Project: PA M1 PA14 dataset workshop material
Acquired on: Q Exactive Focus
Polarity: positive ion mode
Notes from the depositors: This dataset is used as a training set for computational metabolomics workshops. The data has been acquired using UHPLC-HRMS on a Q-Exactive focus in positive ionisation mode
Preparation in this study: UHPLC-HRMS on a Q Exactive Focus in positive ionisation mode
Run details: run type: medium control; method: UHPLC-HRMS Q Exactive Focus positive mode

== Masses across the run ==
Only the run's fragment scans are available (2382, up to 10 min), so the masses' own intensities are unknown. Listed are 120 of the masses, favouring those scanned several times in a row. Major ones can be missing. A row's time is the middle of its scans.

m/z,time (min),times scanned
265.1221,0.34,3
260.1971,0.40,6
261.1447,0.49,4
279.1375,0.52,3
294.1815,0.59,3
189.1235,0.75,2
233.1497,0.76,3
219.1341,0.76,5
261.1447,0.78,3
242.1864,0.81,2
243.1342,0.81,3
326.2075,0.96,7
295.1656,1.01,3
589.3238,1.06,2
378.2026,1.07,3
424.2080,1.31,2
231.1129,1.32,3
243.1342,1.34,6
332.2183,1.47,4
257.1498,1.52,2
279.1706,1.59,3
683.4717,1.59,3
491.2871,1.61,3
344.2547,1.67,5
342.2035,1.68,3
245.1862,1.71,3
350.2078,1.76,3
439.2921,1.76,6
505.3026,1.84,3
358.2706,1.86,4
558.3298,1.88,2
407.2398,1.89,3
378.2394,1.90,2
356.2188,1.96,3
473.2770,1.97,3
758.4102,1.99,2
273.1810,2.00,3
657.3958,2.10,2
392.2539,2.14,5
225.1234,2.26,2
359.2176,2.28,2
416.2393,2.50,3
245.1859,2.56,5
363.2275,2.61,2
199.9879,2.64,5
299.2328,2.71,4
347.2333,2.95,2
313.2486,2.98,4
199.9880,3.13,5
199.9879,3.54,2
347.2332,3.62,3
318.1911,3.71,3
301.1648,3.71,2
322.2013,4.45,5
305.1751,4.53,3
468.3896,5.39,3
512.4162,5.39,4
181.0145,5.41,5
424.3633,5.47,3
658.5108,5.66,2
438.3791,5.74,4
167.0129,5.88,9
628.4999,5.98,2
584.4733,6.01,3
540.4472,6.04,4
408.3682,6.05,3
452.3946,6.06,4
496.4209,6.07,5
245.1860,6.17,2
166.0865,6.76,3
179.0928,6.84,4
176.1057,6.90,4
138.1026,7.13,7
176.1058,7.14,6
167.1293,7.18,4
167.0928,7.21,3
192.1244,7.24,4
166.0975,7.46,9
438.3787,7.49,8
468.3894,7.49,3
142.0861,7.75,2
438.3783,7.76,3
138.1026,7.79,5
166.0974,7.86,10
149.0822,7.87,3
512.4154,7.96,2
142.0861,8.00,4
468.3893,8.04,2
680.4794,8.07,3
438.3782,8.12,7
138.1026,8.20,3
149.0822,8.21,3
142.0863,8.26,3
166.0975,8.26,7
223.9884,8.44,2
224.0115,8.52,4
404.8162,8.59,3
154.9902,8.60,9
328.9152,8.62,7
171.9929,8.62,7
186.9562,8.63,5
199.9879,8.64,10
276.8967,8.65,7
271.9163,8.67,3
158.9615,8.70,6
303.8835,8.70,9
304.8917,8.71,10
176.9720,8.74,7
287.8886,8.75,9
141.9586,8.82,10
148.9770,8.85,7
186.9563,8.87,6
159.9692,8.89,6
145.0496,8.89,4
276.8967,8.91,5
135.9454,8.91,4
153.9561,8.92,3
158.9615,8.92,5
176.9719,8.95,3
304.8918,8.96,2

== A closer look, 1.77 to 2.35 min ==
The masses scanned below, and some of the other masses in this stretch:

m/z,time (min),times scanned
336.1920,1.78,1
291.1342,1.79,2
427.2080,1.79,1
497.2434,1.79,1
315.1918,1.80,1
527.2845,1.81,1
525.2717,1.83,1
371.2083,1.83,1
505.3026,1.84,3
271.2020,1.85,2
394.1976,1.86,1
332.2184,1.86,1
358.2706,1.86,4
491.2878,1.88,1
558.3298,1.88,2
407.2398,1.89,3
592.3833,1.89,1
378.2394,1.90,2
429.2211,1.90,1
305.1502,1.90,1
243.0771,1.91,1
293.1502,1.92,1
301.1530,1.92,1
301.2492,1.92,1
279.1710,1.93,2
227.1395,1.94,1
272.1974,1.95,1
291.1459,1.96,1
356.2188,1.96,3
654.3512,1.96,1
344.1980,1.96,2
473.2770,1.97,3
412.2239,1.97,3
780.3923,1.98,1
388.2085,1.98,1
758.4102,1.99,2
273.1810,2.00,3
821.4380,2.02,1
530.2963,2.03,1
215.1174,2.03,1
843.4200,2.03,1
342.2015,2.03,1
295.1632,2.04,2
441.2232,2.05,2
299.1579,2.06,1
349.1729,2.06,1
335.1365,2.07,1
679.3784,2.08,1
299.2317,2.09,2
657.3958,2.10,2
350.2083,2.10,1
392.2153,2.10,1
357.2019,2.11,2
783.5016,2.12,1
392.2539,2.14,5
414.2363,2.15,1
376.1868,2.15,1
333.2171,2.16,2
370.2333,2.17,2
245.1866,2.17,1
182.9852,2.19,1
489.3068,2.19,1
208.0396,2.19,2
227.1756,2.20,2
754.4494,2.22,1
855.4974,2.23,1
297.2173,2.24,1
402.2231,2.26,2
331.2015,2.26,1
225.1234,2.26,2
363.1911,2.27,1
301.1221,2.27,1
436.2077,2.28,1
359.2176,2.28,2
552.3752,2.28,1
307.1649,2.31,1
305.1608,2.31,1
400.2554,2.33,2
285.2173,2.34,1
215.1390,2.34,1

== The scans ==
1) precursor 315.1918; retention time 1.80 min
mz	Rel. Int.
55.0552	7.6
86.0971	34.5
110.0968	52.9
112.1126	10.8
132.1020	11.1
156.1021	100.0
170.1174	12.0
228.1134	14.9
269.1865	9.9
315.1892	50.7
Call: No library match. No formula scored well. Neutral losses: C8H13NO5 to 112.1126. By mass alone: 156.1021 C8H14NO2+, 132.1020 C6H14NO2+, 112.1126 C7H14N+, 110.0968 C7H12N+.

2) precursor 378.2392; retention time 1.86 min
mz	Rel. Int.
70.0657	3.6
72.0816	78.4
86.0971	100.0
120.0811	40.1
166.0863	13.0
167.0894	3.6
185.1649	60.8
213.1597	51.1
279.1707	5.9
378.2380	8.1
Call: Likely formula C20H31N3O4 ([M+H]+, ion C20H32N3O4+). Class: Polypeptides.
Chance of each structure for C20H31N3O4 [M+H]+:
  19% Val-Leu-Phe, CC(C)CC(NC(=O)C(N)C(C)C)C(=O)NC(Cc1ccccc1)C(=O)O
  8% Val-Ile-Phe, CCC(C)C(NC(=O)C(N)C(C)C)C(=O)NC(Cc1ccccc1)C(=O)O
  73% other
Fragment ions:
  m/z 378.2380 precursor
  m/z 279.1707 C15H23N2O3+ (loss of C5H9NO)
  m/z 213.1597 C11H21N2O2+ (loss of C9H11NO2)
  m/z 185.1649 C10H21N2O+ (loss of C10H11NO3)
  m/z 166.0863 C9H12NO2+
  m/z 120.0811 C8H10N+
  m/z 86.0971 C5H12N+
  m/z 72.0816 C4H10N+

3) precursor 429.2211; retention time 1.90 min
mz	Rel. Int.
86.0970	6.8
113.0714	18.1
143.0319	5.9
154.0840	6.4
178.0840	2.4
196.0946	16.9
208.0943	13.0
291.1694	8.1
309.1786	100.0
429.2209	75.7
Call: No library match. No formula scored well. By mass alone: 113.0714 C5H9N2O+, 86.0970 C5H12N+.

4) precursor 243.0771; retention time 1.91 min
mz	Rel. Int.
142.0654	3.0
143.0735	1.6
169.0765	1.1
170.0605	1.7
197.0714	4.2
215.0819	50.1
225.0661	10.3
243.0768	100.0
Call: Likely formula C13H10N2O3 ([M+H]+, ion C13H11N2O3+).
Chance of each structure for C13H10N2O3 [M+H]+:
  15% Cn1c2ccccc2c2cc(C(=O)O)nc(O)c21 (in silico)
  9% 1-(hydroxymethyl)-9H-pyrido[3,4-b]indole-3-carboxylic acid, O=C(O)c1cc2c([nH]c3ccccc32)c(CO)n1
  7% Cc1c(C(=O)O)[nH]cc2[nH]c3cccc(=O)c3c12
  4% 1-Methoxy-9h-pyrido[3,4-b]indole-3-carboxylic acid, COc1nc(C(=O)O)cc2c1[nH]c1ccccc12
  65% other
Fragment ions:
  m/z 243.0768 precursor
  m/z 225.0661 C13H9N2O2+ (loss of H2O)
  m/z 215.0819 C12H11N2O2+ (loss of CO)
  m/z 197.0714 C12H9N2O+ (loss of CH2O2)
  m/z 142.0654 C10H8N+ (loss of C3H3NO3)

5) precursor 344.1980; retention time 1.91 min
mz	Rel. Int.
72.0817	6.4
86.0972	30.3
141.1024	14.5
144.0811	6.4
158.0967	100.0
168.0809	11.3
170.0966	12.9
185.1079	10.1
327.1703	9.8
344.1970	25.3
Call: Likely formula C19H25N3O3 ([M+H]+, ion C19H26N3O3+). Class: Carboxylic acids and derivatives.
Chance of each structure for C19H25N3O3 [M+H]+:
  11% CCC(C)C(NC(=O)C1Cc2c([nH]c3ccccc23)C(C)N1)C(=O)O (in silico)
  3% CC(C)CC(NC(=O)C1Cc2c([nH]c3ccccc23)C(C)N1)C(=O)O (in silico)
  86% other
Fragment ions:
  m/z 344.1970 precursor
  m/z 327.1703 C19H23N2O3+ (loss of NH3)
  m/z 185.1079 C12H13N2+ (loss of C7H13NO3)
  m/z 170.0966 C12H12N+ (loss of C7H14N2O3)
  m/z 168.0809 C12H10N+ (loss of C7H16N2O3)
  m/z 158.0967 C11H12N+ (loss of C8H14N2O3)
  m/z 144.0811 C10H10N+
  m/z 141.1024 C7H13N2O+
  m/z 86.0972 C5H12N+
  m/z 72.0817 C4H10N+

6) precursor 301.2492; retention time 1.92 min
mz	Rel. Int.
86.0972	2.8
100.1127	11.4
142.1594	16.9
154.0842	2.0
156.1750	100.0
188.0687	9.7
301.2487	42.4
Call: Likely formula C16H32N2O3 ([M+H]+, ion C16H33N2O3+). Class: Carboxylic acids and derivatives.
Chance of each structure for C16H32N2O3 [M+H]+:
  16% CCCCCCCCCNCC(=O)NC(C(=O)O)C(C)C
  84% other
Fragment ions:
  m/z 301.2487 precursor
  m/z 156.1750 C10H22N+ (loss of C6H11NO3)
  m/z 142.1594 C9H20N+ (loss of C7H13NO3)
  m/z 100.1127 C6H14N+

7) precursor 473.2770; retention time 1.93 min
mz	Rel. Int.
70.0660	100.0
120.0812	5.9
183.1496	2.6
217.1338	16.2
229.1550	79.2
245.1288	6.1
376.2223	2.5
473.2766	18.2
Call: Ion formula C25H37N4O5+; adduct and structure open. Class: Polypeptides.
Fragment ions:
  m/z 473.2766 precursor
  m/z 245.1288 C14H17N2O2+
  m/z 229.1550 C11H21N2O3+
  m/z 217.1338 C13H17N2O+
  m/z 120.0812 C8H10N+
  m/z 70.0660 C4H8N+

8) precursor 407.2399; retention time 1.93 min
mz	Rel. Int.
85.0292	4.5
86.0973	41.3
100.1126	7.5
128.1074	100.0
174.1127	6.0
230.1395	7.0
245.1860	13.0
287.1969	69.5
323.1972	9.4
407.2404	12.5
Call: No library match. No formula scored well. By mass alone: 174.1127 C8H16NO3+, 128.1074 C7H14NO+, 100.1126 C6H14N+.

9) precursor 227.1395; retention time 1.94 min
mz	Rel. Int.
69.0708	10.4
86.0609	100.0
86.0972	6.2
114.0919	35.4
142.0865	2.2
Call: Likely formula C11H18N2O3 ([M+H]+, ion C11H19N2O3+). Class: Carboxylic acids and derivatives.
Fragment ions:
  m/z 114.0919 C6H12NO+ (loss of C5H7NO2)
  m/z 86.0972 C5H12N+ (loss of C6H7NO3)
  m/z 86.0609 C4H8NO+ (loss of C7H11NO2)
  m/z 69.0708 C5H9+ (loss of C6H10N2O3)

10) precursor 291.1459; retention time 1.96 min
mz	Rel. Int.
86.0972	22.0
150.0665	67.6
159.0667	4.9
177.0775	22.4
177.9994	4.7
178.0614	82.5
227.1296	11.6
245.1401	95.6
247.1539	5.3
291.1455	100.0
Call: Likely formula C14H18N4O3 ([M+H]+, ion C14H19N4O3+). Class: Carboxylic acids and derivatives.
Fragment ions:
  m/z 291.1455 precursor
  m/z 245.1401 C13H17N4O+ (loss of CH2O2)
  m/z 227.1296 C13H15N4+ (loss of CH2O2 + H2O)
  m/z 178.0614 C8H8N3O2+ (loss of C6H11NO)
  m/z 177.0775 C8H9N4O+ (loss of C6H10O2)
  m/z 159.0667 C8H7N4+ (loss of C6H12O3)
  m/z 150.0665 C7H8N3O+ (loss of C7H11NO2)
  m/z 86.0972 C5H12N+

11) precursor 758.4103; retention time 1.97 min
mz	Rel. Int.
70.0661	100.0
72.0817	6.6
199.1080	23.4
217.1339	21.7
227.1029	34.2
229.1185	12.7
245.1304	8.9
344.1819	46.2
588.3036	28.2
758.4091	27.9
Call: Likely formula C37H55N7O10 ([M+H]+, ion C37H56N7O10+). Class: Carboxylic acids and derivatives.
Chance of each structure for C37H55N7O10 [M+H]+:
  19% CC(NC(=O)C(N)C(C)C)C(=O)N1CCCC1C(=O)NC(Cc1ccccc1)C(=O)N1CCCC1C(=O)NC(CCC(=O)O)C(=O)NC(C(=O)O)C(C)C (in silico)
  81% other
Fragment ions:
  m/z 758.4091 precursor
  m/z 588.3036 C29H42N5O8+ (loss of C8H14N2O2)
  m/z 344.1819 C15H26N3O6+
  m/z 229.1185 C10H17N2O4+
  m/z 227.1029 C10H15N2O4+
  m/z 217.1339 C13H17N2O+
  m/z 199.1080 C9H15N2O3+
  m/z 72.0817 C4H10N+
  m/z 70.0661 C4H8N+

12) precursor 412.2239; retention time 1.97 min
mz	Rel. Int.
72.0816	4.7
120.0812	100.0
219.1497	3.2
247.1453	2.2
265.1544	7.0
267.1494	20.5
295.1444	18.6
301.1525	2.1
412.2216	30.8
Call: [M+H]+ of C23H29N3O4; a weak lead is Phe-Phe-Val, CC(C)C(NC(=O)C(Cc1ccccc1)NC(=O)C(N)Cc1ccccc1)C(=O)O or something close to it. Class: Carboxylic acids and derivatives.
Fragment ions:
  m/z 412.2216 precursor
  m/z 295.1444 C18H19N2O2+ (loss of C5H11NO2)
  m/z 267.1494 C17H19N2O+ (loss of C6H11NO3)
  m/z 265.1544 C14H21N2O3+ (loss of C9H9NO)
  m/z 120.0812 C8H10N+
  m/z 72.0816 C4H10N+

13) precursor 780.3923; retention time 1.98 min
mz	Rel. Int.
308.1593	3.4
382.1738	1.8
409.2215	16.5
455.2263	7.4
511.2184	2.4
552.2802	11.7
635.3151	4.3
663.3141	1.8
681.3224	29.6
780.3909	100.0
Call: Comes out with scan 11, and the two masses fit one molecule, C37H55N7O10, as [M+H]+ there and [M+Na]+ here. That would make the ion C37H55N7NaO10+.
Chance of each structure for C37H55N7O10 [M+Na]+:
  21% CC(NC(=O)C(N)C(C)C)C(=O)N1CCCC1C(=O)NC(Cc1ccccc1)C(=O)N1CCCC1C(=O)NC(CCC(=O)O)C(=O)NC(C(=O)O)C(C)C (in silico)
  79% other
Fragment ions:
  m/z 780.3909 precursor
  m/z 681.3224 C32H46N6NaO9+ (loss of C5H9NO)
  m/z 635.3151 C28H46N5NaO10+•

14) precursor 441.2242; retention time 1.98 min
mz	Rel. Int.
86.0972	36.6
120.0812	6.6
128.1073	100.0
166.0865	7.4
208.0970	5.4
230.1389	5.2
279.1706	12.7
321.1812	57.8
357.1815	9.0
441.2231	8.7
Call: Likely formula C21H32N2O8 ([M+H]+, ion C21H33N2O8+). Class: Carboxylic acids and derivatives.
Chance of each structure for C21H32N2O8 [M+H]+:
  11% CC(C)CC(NC1OC(CO)C(O)C(O)C1O)C(=O)NC(Cc1ccccc1)C(=O)O (in silico)
  89% other
Fragment ions:
  m/z 441.2231 precursor
  m/z 357.1815 C20H25N2O4+
  m/z 321.1812 C17H25N2O4+ (loss of C4H8O4)
  m/z 279.1706 C15H23N2O3+ (loss of C6H10O5)
  m/z 230.1389 C11H20NO4+
  m/z 208.0970 C11H14NO3+
  m/z 166.0865 C9H12NO2+
  m/z 128.1073 C7H14NO+
  m/z 120.0812 C8H10N+
  m/z 86.0972 C5H12N+

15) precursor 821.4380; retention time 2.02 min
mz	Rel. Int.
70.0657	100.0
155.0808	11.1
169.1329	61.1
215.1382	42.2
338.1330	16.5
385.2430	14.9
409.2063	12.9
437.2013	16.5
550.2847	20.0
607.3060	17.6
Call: Likely formula C38H60N8O12 ([M+H]+, ion C38H61N8O12+). Class: Polypeptides.
Chance of each structure for C38H60N8O12 [M+H]+:
  19% CC(C)CC(NC(=O)C(NC(=O)C1CCCN1C(=O)C(CCC(=O)O)NC(=O)C1CCC(=O)N1)C(C)C)C(=O)NCC(=O)N1CCCC1C(=O)NC(C(=O)O)C(C)C (in silico)
  81% other
Fragment ions:
  m/z 607.3060 C23H43N8O11+
  m/z 550.2847 C21H40N7O10+
  m/z 155.0808 C5H9N5O+•
  m/z 70.0657 C4H8N+

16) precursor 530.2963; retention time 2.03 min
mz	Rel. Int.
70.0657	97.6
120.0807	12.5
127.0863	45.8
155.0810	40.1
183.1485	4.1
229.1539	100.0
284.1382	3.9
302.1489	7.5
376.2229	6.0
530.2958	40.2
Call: Likely formula C27H39N5O6 ([M+H]+, ion C27H40N5O6+). Class: Polypeptides.
Chance of each structure for C27H39N5O6 [M+H]+:
  49% CCC(C)C(NC(=O)C1CCCN1C(=O)C(Cc1ccccc1)NC(=O)C1CCCN1C(=O)CN)C(=O)O
  21% CC(C)CC(NC(=O)C1CCCN1C(=O)C(Cc1ccccc1)NC(=O)C1CCCN1C(=O)CN)C(=O)O
  30% other
Fragment ions:
  m/z 530.2958 precursor
  m/z 376.2229 C20H30N3O4+ (loss of C7H10N2O2)
  m/z 155.0810 C7H11N2O2+
  m/z 127.0863 C6H11N2O+
  m/z 120.0807 C8H10N+
  m/z 70.0657 C4H8N+

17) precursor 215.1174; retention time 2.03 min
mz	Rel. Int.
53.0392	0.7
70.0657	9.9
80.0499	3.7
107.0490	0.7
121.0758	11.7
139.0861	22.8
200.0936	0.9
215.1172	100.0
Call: Likely formula C13H14N2O ([M+H]+, ion C13H15N2O+).
Chance of each structure for C13H14N2O [M+H]+:
  16% 4-[(5,6-dimethylpyrazin-2-yl)methyl]phenol, Cc1ncc(Cc2ccc(O)cc2)nc1C
  4% Cc1cnc(C)c(Cc2ccc(O)cc2)n1 (in silico)
  80% other
Fragment ions:
  m/z 215.1172 precursor
  m/z 139.0861 C7H11N2O+ (loss of C6H4)
  m/z 121.0758 C7H9N2+ (loss of C6H6O)
  m/z 80.0499 C5H6N+ (loss of C8H9NO)
  m/z 70.0657 C4H8N+ (loss of C9H7NO)

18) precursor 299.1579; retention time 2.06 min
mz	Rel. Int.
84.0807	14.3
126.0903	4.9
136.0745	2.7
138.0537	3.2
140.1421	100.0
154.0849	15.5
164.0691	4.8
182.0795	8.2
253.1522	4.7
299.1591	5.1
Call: Ion formula C12H24N2NaO5+; adduct and structure open. Another ion of the same compound would help confirm this.

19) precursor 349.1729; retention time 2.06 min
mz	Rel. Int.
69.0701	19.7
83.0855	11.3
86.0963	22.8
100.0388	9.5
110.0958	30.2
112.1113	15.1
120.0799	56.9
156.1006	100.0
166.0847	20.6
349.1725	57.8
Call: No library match. No formula scored well. By mass alone: 86.0963 C5H12N+, 83.0855 C6H11+, 69.0701 C5H9+.

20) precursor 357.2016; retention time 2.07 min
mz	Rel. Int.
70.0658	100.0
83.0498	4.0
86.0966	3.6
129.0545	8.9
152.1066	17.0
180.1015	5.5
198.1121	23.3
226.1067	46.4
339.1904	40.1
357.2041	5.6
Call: Likely formula C17H28N2O6 ([M+H]+, ion C17H29N2O6+). Class: Carboxylic acids and derivatives.
Fragment ions:
  m/z 357.2041 precursor
  m/z 198.1121 C10H16NO3+ (loss of C7H13NO3)
  m/z 180.1015 C10H14NO2+ (loss of C7H15NO4)
  m/z 152.1066 C9H14NO+
  m/z 129.0545 C6H9O3+
  m/z 70.0658 C4H8N+

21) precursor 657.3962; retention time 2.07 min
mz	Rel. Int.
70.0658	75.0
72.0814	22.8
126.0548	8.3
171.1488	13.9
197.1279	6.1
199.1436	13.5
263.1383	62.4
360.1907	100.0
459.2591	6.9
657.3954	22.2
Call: [M+H]+ of C34H52N6O7; probably CC(C)C(N)C(=O)NC(C(=O)NC(C(=O)N1CCCC1C(=O)N1CCCC1C(=O)NC(Cc1ccccc1)C(=O)O)C(C)C)C(C)C or a near isomer. Class: Polypeptides.
Fragment ions:
  m/z 657.3954 precursor
  m/z 263.1383 C12H17N5O2+•
  m/z 171.1488 C9H19N2O+
  m/z 126.0548 C6H8NO2+
  m/z 72.0814 C4H10N+
  m/z 70.0658 C4H8N+

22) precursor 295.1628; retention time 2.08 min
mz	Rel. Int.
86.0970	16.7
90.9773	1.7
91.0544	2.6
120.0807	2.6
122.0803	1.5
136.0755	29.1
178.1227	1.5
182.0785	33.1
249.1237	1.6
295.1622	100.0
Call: Tentative composition C13H24N2NaO4+. Another ion of the same compound would help confirm this.
Fragment ions:
  m/z 295.1622 precursor
  m/z 182.0785 C7H13NNaO3+ (loss of C6H11NO)
  m/z 178.1227 C11H16NO+
  m/z 136.0755 C8H10NO+
  m/z 120.0807 C8H10N+
  m/z 91.0544 C7H7+
  m/z 86.0970 C5H12N+

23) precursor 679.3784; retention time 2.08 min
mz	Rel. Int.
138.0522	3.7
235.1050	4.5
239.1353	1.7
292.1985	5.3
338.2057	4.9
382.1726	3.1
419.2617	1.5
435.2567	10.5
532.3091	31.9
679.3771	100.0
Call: Elutes with scan 21, and together they fit one molecule, C34H52N6O7, as [M+H]+ there and [M+Na]+ here. The ion is then C34H52N6NaO7+.

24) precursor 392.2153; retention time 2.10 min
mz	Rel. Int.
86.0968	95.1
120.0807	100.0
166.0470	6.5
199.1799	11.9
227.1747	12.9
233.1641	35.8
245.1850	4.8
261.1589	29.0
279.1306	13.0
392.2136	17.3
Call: Likely formula C18H31N3O5 ([M+Na]+, ion C18H31N3NaO5+). Another ion of the same compound would help confirm this.
Fragment ions:
  m/z 392.2136 precursor
  m/z 261.1589 C13H22N2NaO2+ (loss of C5H9NO3)
  m/z 120.0807 C8H10N+
  m/z 86.0968 C5H12N+

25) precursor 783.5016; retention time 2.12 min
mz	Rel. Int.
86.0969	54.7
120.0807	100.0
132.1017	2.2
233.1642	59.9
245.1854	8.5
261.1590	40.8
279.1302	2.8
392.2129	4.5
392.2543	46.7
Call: [2M+H]+ of C21H33N3O4; a weak lead is Phe-Leu-Ile, CCC(C)C(NC(=O)C(CC(C)C)NC(=O)C(N)Cc1ccccc1)C(=O)O or something close to it. Class: Polypeptides. Another ion of the same compound would help confirm this.
Fragment ions:
  m/z 392.2129 C27H26N3+
  m/z 261.1590 C13H19N5O+•
  m/z 233.1642 C12H19N5+•
  m/z 120.0807 C8H10N+
  m/z 86.0969 C5H12N+

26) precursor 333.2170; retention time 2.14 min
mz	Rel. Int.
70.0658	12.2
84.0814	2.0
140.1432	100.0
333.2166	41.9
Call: [M+H]+ of C19H28N2O3; a weak lead is CCCCCN1CCCC1C(=O)NC(Cc1ccccc1)C(=O)O or something close to it. Class: Carboxylic acids and derivatives.
Fragment ions:
  m/z 333.2166 precursor
  m/z 140.1432 C9H18N+ (loss of C10H11NO3)
  m/z 70.0658 C4H8N+

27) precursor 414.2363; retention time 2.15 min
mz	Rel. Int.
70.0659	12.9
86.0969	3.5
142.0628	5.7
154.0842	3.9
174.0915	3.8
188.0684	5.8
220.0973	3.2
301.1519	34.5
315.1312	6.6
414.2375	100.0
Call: Appears at about the same time as scan 25, and the two masses fit one molecule, C21H33N3O4, as [2M+H]+ there and [M+Na]+ here. That would make the ion C21H33N3NaO4+.

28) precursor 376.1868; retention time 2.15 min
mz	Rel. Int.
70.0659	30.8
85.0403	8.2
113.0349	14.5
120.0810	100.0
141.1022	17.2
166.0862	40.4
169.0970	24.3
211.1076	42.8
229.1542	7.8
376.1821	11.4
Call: Likely formula C19H25N3O5 ([M+H]+, ion C19H26N3O5+). Class: Carboxylic acids and derivatives.
Chance of each structure for C19H25N3O5 [M+H]+:
  22% CC(C)CC1NC(=O)C(CC(=O)NC(Cc2ccccc2)C(=O)O)NC1=O (in silico)
  78% other
Fragment ions:
  m/z 229.1542 C11H21N2O3+ (loss of C8H5NO2)
  m/z 211.1076 C10H15N2O3+ (loss of C9H11NO2)
  m/z 169.0970 C8H13N2O2+
  m/z 166.0862 C9H12NO2+
  m/z 141.1022 C7H13N2O+
  m/z 120.0810 C8H10N+
  m/z 113.0349 C4H5N2O2+
  m/z 85.0403 C3H5N2O+
  m/z 70.0659 C4H8N+

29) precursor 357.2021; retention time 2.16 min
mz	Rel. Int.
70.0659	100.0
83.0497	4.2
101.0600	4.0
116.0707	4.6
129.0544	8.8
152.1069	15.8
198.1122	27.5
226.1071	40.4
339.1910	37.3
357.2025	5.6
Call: Likely formula C17H28N2O6 ([M+H]+, ion C17H29N2O6+). Class: Carboxylic acids and derivatives.
Fragment ions:
  m/z 357.2025 precursor
  m/z 226.1071 C11H16NO4+ (loss of C6H13NO2)
  m/z 198.1122 C10H16NO3+ (loss of C7H13NO3)
  m/z 152.1069 C9H14NO+
  m/z 129.0544 C6H9O3+
  m/z 116.0707 C5H10NO2+
  m/z 101.0600 C5H9O2+
  m/z 83.0497 C5H7O+
  m/z 70.0659 C4H8N+

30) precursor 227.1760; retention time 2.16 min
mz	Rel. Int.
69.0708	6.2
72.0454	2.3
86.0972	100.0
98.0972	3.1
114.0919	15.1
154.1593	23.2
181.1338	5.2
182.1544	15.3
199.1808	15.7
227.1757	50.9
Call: [M+H]+ of C12H22N2O2; a weak lead is Cyclo(L-leucyl-leucyl), CC(C)CC1NC(=O)C(CC(C)C)NC1=O or something close to it. Class: Carboxylic acids and derivatives.
Fragment ions:
  m/z 227.1757 precursor
  m/z 199.1808 C11H23N2O+ (loss of CO)
  m/z 182.1544 C11H20NO+ (loss of CH3NO)
  m/z 181.1338 C10H17N2O+ (loss of C2H6O)
  m/z 154.1593 C10H20N+ (loss of C2H3NO2)
  m/z 114.0919 C6H12NO+ (loss of C6H11NO)
  m/z 86.0972 C5H12N+ (loss of C7H11NO2)
  m/z 69.0708 C5H9+ (loss of C7H14N2O2)

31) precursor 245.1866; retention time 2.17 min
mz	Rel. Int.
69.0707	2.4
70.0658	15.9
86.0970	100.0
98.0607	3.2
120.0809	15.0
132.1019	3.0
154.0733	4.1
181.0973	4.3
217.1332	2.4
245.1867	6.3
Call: Likely formula C12H24N2O3 ([M+H]+, ion C12H25N2O3+). Class: Carboxylic acids and derivatives.
Chance of each structure for C12H24N2O3 [M+H]+:
  8% Isoleucylisoleucine, CCC(C)C(N)C(=O)NC(C(=O)O)C(C)CC
  6% H-Leu-Ile-OH, CCC(C)C(NC(=O)C(N)CC(C)C)C(=O)O
  5% Leucylleucine, CC(C)CC(N)C(=O)NC(CC(C)C)C(=O)O
  4% H-Ile-Leu-OH, CCC(C)C(N)C(=O)NC(CC(C)C)C(=O)O
  77% other
Fragment ions:
  m/z 245.1867 precursor
  m/z 120.0809 C8H10N+
  m/z 86.0970 C5H12N+ (loss of C7H13NO3)
  m/z 70.0658 C4H8N+ (loss of C8H17NO3)

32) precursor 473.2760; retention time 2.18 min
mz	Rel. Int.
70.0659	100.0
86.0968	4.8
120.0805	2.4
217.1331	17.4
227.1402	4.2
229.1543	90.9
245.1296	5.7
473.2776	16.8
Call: Ion formula C25H37N4O5+; adduct and structure open. Class: Polypeptides.
Fragment ions:
  m/z 473.2776 precursor
  m/z 245.1296 C14H17N2O2+
  m/z 229.1543 C11H21N2O3+
  m/z 227.1402 C11H19N2O3+
  m/z 217.1331 C13H17N2O+
  m/z 86.0968 C5H12N+
  m/z 70.0659 C4H8N+

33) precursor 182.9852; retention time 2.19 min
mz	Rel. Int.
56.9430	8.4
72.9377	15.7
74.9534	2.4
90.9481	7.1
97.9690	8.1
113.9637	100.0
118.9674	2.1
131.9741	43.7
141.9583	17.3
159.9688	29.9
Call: Reads as inorganic or metal-containing ion.

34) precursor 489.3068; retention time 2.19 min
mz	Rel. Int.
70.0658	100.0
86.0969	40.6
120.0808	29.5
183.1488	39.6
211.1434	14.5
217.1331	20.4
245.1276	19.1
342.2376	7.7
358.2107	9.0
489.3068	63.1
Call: Likely formula C26H40N4O5 ([M+H]+, ion C26H41N4O5+). Class: Polypeptides.
Chance of each structure for C26H40N4O5 [M+H]+:
  8% CCC(C)C(NC(=O)C(NC(=O)C1CCCN1C(=O)C(N)Cc1ccccc1)C(C)CC)C(=O)O (in silico)
  4% CCC(C)C(NC(=O)C1CCCN1C(=O)C(N)Cc1ccccc1)C(=O)NC(CC(C)C)C(=O)O (in silico)
  3% CCC(C)C(NC(=O)C(CC(C)C)NC(=O)C1CCCN1C(=O)C(N)Cc1ccccc1)C(=O)O (in silico)
  85% other
Fragment ions:
  m/z 489.3068 precursor
  m/z 217.1331 C13H17N2O+
  m/z 183.1488 C10H19N2O+
  m/z 120.0808 C8H10N+
  m/z 86.0969 C5H12N+
  m/z 70.0658 C4H8N+

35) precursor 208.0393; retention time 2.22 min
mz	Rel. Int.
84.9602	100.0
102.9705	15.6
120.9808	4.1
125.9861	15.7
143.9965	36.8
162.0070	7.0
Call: Probably not a sample metabolite as such: calcium adduct ion, CaC7H10N3O2+.

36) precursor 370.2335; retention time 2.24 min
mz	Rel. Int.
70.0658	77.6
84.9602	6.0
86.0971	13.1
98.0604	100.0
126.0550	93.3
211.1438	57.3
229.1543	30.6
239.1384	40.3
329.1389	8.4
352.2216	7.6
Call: Comes out with scan 24, and the two masses fit one molecule, C18H31N3O5, as [M+Na]+ there and [M+H]+ here. That would make the ion C18H32N3O5+.
Chance of each structure for C18H31N3O5 [M+H]+:
  6% CCC(C)C(NC(=O)C1CCCN1C=O)C(=O)NC(CC(C)C)C(=O)O (in silico)
  6% CCC(C)C(NC(=O)C(NC(=O)C1CCCN1C=O)C(C)CC)C(=O)O (in silico)
  88% other
Fragment ions:
  m/z 229.1543 C11H21N2O3+ (loss of C7H11NO2)
  m/z 211.1438 C11H19N2O2+ (loss of C7H13NO3)
  m/z 126.0550 C6H8NO2+
  m/z 98.0604 C5H8NO+
  m/z 86.0971 C5H12N+
  m/z 70.0658 C4H8N+

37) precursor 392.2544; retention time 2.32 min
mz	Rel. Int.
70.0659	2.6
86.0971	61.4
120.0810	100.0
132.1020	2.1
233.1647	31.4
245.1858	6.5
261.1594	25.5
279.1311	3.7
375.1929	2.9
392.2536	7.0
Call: Appears at about the same time as scan 25, and the two masses fit one molecule, C21H33N3O4, as [2M+H]+ there and [M+H]+ here. [M+H]+ of C21H33N3O4; a weak lead is Phe-Leu-Ile, CCC(C)C(NC(=O)C(CC(C)C)NC(=O)C(N)Cc1ccccc1)C(=O)O or something close to it. Class: Polypeptides.
Fragment ions:
  m/z 392.2536 precursor
  m/z 261.1594 C15H21N2O2+ (loss of C6H13NO2)
  m/z 245.1858 C12H25N2O3+ (loss of C9H9NO)
  m/z 233.1647 C14H21N2O+ (loss of C7H13NO3)
  m/z 120.0810 C8H10N+
  m/z 86.0971 C5H12N+

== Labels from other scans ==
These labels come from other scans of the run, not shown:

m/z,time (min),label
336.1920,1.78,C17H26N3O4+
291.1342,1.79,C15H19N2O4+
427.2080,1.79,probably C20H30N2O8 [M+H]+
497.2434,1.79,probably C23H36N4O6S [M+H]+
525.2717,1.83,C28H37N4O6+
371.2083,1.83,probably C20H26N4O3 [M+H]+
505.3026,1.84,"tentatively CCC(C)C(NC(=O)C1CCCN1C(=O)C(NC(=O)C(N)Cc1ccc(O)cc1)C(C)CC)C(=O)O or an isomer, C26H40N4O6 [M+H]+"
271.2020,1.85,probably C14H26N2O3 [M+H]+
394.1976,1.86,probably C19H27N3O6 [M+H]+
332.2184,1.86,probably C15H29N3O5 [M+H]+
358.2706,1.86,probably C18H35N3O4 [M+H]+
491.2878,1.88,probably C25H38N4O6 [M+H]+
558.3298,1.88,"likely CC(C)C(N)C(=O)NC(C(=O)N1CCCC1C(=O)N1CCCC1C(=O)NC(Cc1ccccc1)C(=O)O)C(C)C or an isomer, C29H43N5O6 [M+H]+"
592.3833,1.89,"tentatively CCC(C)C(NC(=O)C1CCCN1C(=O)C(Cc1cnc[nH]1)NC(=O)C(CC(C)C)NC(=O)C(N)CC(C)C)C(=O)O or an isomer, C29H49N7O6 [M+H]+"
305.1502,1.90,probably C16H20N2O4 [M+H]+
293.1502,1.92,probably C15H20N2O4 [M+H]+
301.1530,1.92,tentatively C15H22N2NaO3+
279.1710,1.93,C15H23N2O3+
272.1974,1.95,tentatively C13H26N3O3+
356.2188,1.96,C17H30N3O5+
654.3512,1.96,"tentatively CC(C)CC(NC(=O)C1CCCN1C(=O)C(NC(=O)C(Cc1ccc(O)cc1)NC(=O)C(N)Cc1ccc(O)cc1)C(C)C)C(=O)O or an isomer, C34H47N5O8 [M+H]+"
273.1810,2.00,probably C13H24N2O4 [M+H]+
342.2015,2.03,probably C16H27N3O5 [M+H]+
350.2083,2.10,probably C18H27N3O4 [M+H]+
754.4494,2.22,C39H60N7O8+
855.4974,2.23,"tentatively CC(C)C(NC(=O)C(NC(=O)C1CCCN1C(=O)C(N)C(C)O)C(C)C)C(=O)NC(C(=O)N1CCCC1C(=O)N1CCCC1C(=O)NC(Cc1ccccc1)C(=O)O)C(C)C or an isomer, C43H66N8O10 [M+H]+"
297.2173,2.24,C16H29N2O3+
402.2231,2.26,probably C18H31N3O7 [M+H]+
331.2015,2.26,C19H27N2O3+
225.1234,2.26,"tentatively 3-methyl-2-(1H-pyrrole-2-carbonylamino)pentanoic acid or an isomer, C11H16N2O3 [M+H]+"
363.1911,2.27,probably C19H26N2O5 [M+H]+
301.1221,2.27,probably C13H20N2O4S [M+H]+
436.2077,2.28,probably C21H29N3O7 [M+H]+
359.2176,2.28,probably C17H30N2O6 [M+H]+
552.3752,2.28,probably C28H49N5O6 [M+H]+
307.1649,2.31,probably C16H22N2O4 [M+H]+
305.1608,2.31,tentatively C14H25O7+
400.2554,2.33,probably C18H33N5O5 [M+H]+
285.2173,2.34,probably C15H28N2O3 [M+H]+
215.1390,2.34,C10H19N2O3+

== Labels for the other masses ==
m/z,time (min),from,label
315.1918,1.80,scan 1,not assigned
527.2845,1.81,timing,probably [M+Na]+ of the molecule that gives 505.3026 (C26H40N4O6)
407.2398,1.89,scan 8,not assigned
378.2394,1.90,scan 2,probably C20H31N3O4 [M+H]+
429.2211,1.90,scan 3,not assigned
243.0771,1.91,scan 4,probably C13H10N2O3 [M+H]+
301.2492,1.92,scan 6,probably C16H32N2O3 [M+H]+
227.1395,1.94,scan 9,probably C11H18N2O3 [M+H]+
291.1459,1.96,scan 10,probably C14H18N4O3 [M+H]+
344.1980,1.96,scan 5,probably C19H25N3O3 [M+H]+
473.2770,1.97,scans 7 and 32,C25H37N4O5+
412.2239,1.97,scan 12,"tentatively Phe-Phe-Val or an isomer, C23H29N3O4 [M+H]+"
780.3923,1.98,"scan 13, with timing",probably [M+Na]+ of the molecule that gives 758.4102 (C37H55N7O10)
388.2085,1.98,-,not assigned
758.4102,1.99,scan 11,probably C37H55N7O10 [M+H]+
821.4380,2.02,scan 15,probably C38H60N8O12 [M+H]+
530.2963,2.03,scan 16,probably C27H39N5O6 [M+H]+
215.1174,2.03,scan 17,probably C13H14N2O [M+H]+
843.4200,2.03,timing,probably [M+Na]+ of the molecule that gives 821.4380 (C38H60N8O12)
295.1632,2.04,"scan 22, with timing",probably [M+Na]+ of the molecule that gives 273.1810 (C13H24N2O4)
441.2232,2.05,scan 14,probably C21H32N2O8 [M+H]+
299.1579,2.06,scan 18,probably C12H24N2NaO5+
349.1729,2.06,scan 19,not assigned
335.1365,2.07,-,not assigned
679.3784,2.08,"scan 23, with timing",probably [M+Na]+ of the molecule that gives 657.3958 (C34H52N6O7)
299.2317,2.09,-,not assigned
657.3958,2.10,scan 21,"likely CC(C)C(N)C(=O)NC(C(=O)NC(C(=O)N1CCCC1C(=O)N1CCCC1C(=O)NC(Cc1ccccc1)C(=O)O)C(C)C)C(C)C or an isomer, C34H52N6O7 [M+H]+"
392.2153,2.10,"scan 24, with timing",probably [M+Na]+ of the molecule that gives 370.2333 (C18H31N3O5)
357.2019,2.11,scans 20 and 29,probably C17H28N2O6 [M+H]+
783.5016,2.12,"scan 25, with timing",probably [2M+H]+ of the molecule that gives 392.2539 (tentatively Phe-Leu-Ile or an isomer)
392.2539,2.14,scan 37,"tentatively Phe-Leu-Ile or an isomer, C21H33N3O4 [M+H]+"
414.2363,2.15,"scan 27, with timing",probably [M+Na]+ of the molecule that gives 392.2539 (tentatively Phe-Leu-Ile or an isomer)
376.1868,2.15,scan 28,probably C19H25N3O5 [M+H]+
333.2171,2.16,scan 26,"tentatively CCCCCN1CCCC1C(=O)NC(Cc1ccccc1)C(=O)O or an isomer, C19H28N2O3 [M+H]+"
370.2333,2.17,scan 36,probably C18H31N3O5 [M+H]+
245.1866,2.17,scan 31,probably C12H24N2O3 [M+H]+
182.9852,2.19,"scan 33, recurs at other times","probably an inorganic or metal-containing ion (perhaps background, or a peak's tail)"
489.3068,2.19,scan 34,probably C26H40N4O5 [M+H]+
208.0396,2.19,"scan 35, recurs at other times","probably a calcium adduct ion (perhaps background, or a peak's tail)"
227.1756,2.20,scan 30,"tentatively Cyclo(L-leucyl-leucyl) or an isomer, C12H22N2O2 [M+H]+"

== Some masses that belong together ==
- At 1.84 min, 2 masses probably come from one molecule, tentatively CCC(C)C(NC(=O)C1CCCN1C(=O)C(NC(=O)C(N)Cc1ccc(O)cc1)C(C)CC)C(=O)O or an isomer (C26H40N4O6): 505.3026 [M+H]+ and 527.2845 [M+Na]+.
- At 1.99 min, 2 masses probably come from one molecule, C37H55N7O10: 758.4102 [M+H]+ and 780.3923 [M+Na]+.
- At 2.00 min, 2 masses probably come from one molecule, C13H24N2O4: 273.1810 [M+H]+ and 295.1632 [M+Na]+.
- At 2.02 min, 2 masses probably come from one molecule, C38H60N8O12: 821.4380 [M+H]+ and 843.4200 [M+Na]+.
- At 2.10 min, 2 masses probably come from one molecule, likely CC(C)C(N)C(=O)NC(C(=O)NC(C(=O)N1CCCC1C(=O)N1CCCC1C(=O)NC(Cc1ccccc1)C(=O)O)C(C)C)C(C)C or an isomer (C34H52N6O7): 657.3958 [M+H]+ and 679.3784 [M+Na]+.
- At 2.14 min, 3 masses probably come from one molecule, tentatively Phe-Leu-Ile or an isomer (C21H33N3O4): 392.2539 [M+H]+, 414.2363 [M+Na]+ and 783.5016 [2M+H]+.
- At 2.17 min, 2 masses probably come from one molecule, C18H31N3O5: 370.2333 [M+H]+ and 392.2153 [M+Na]+.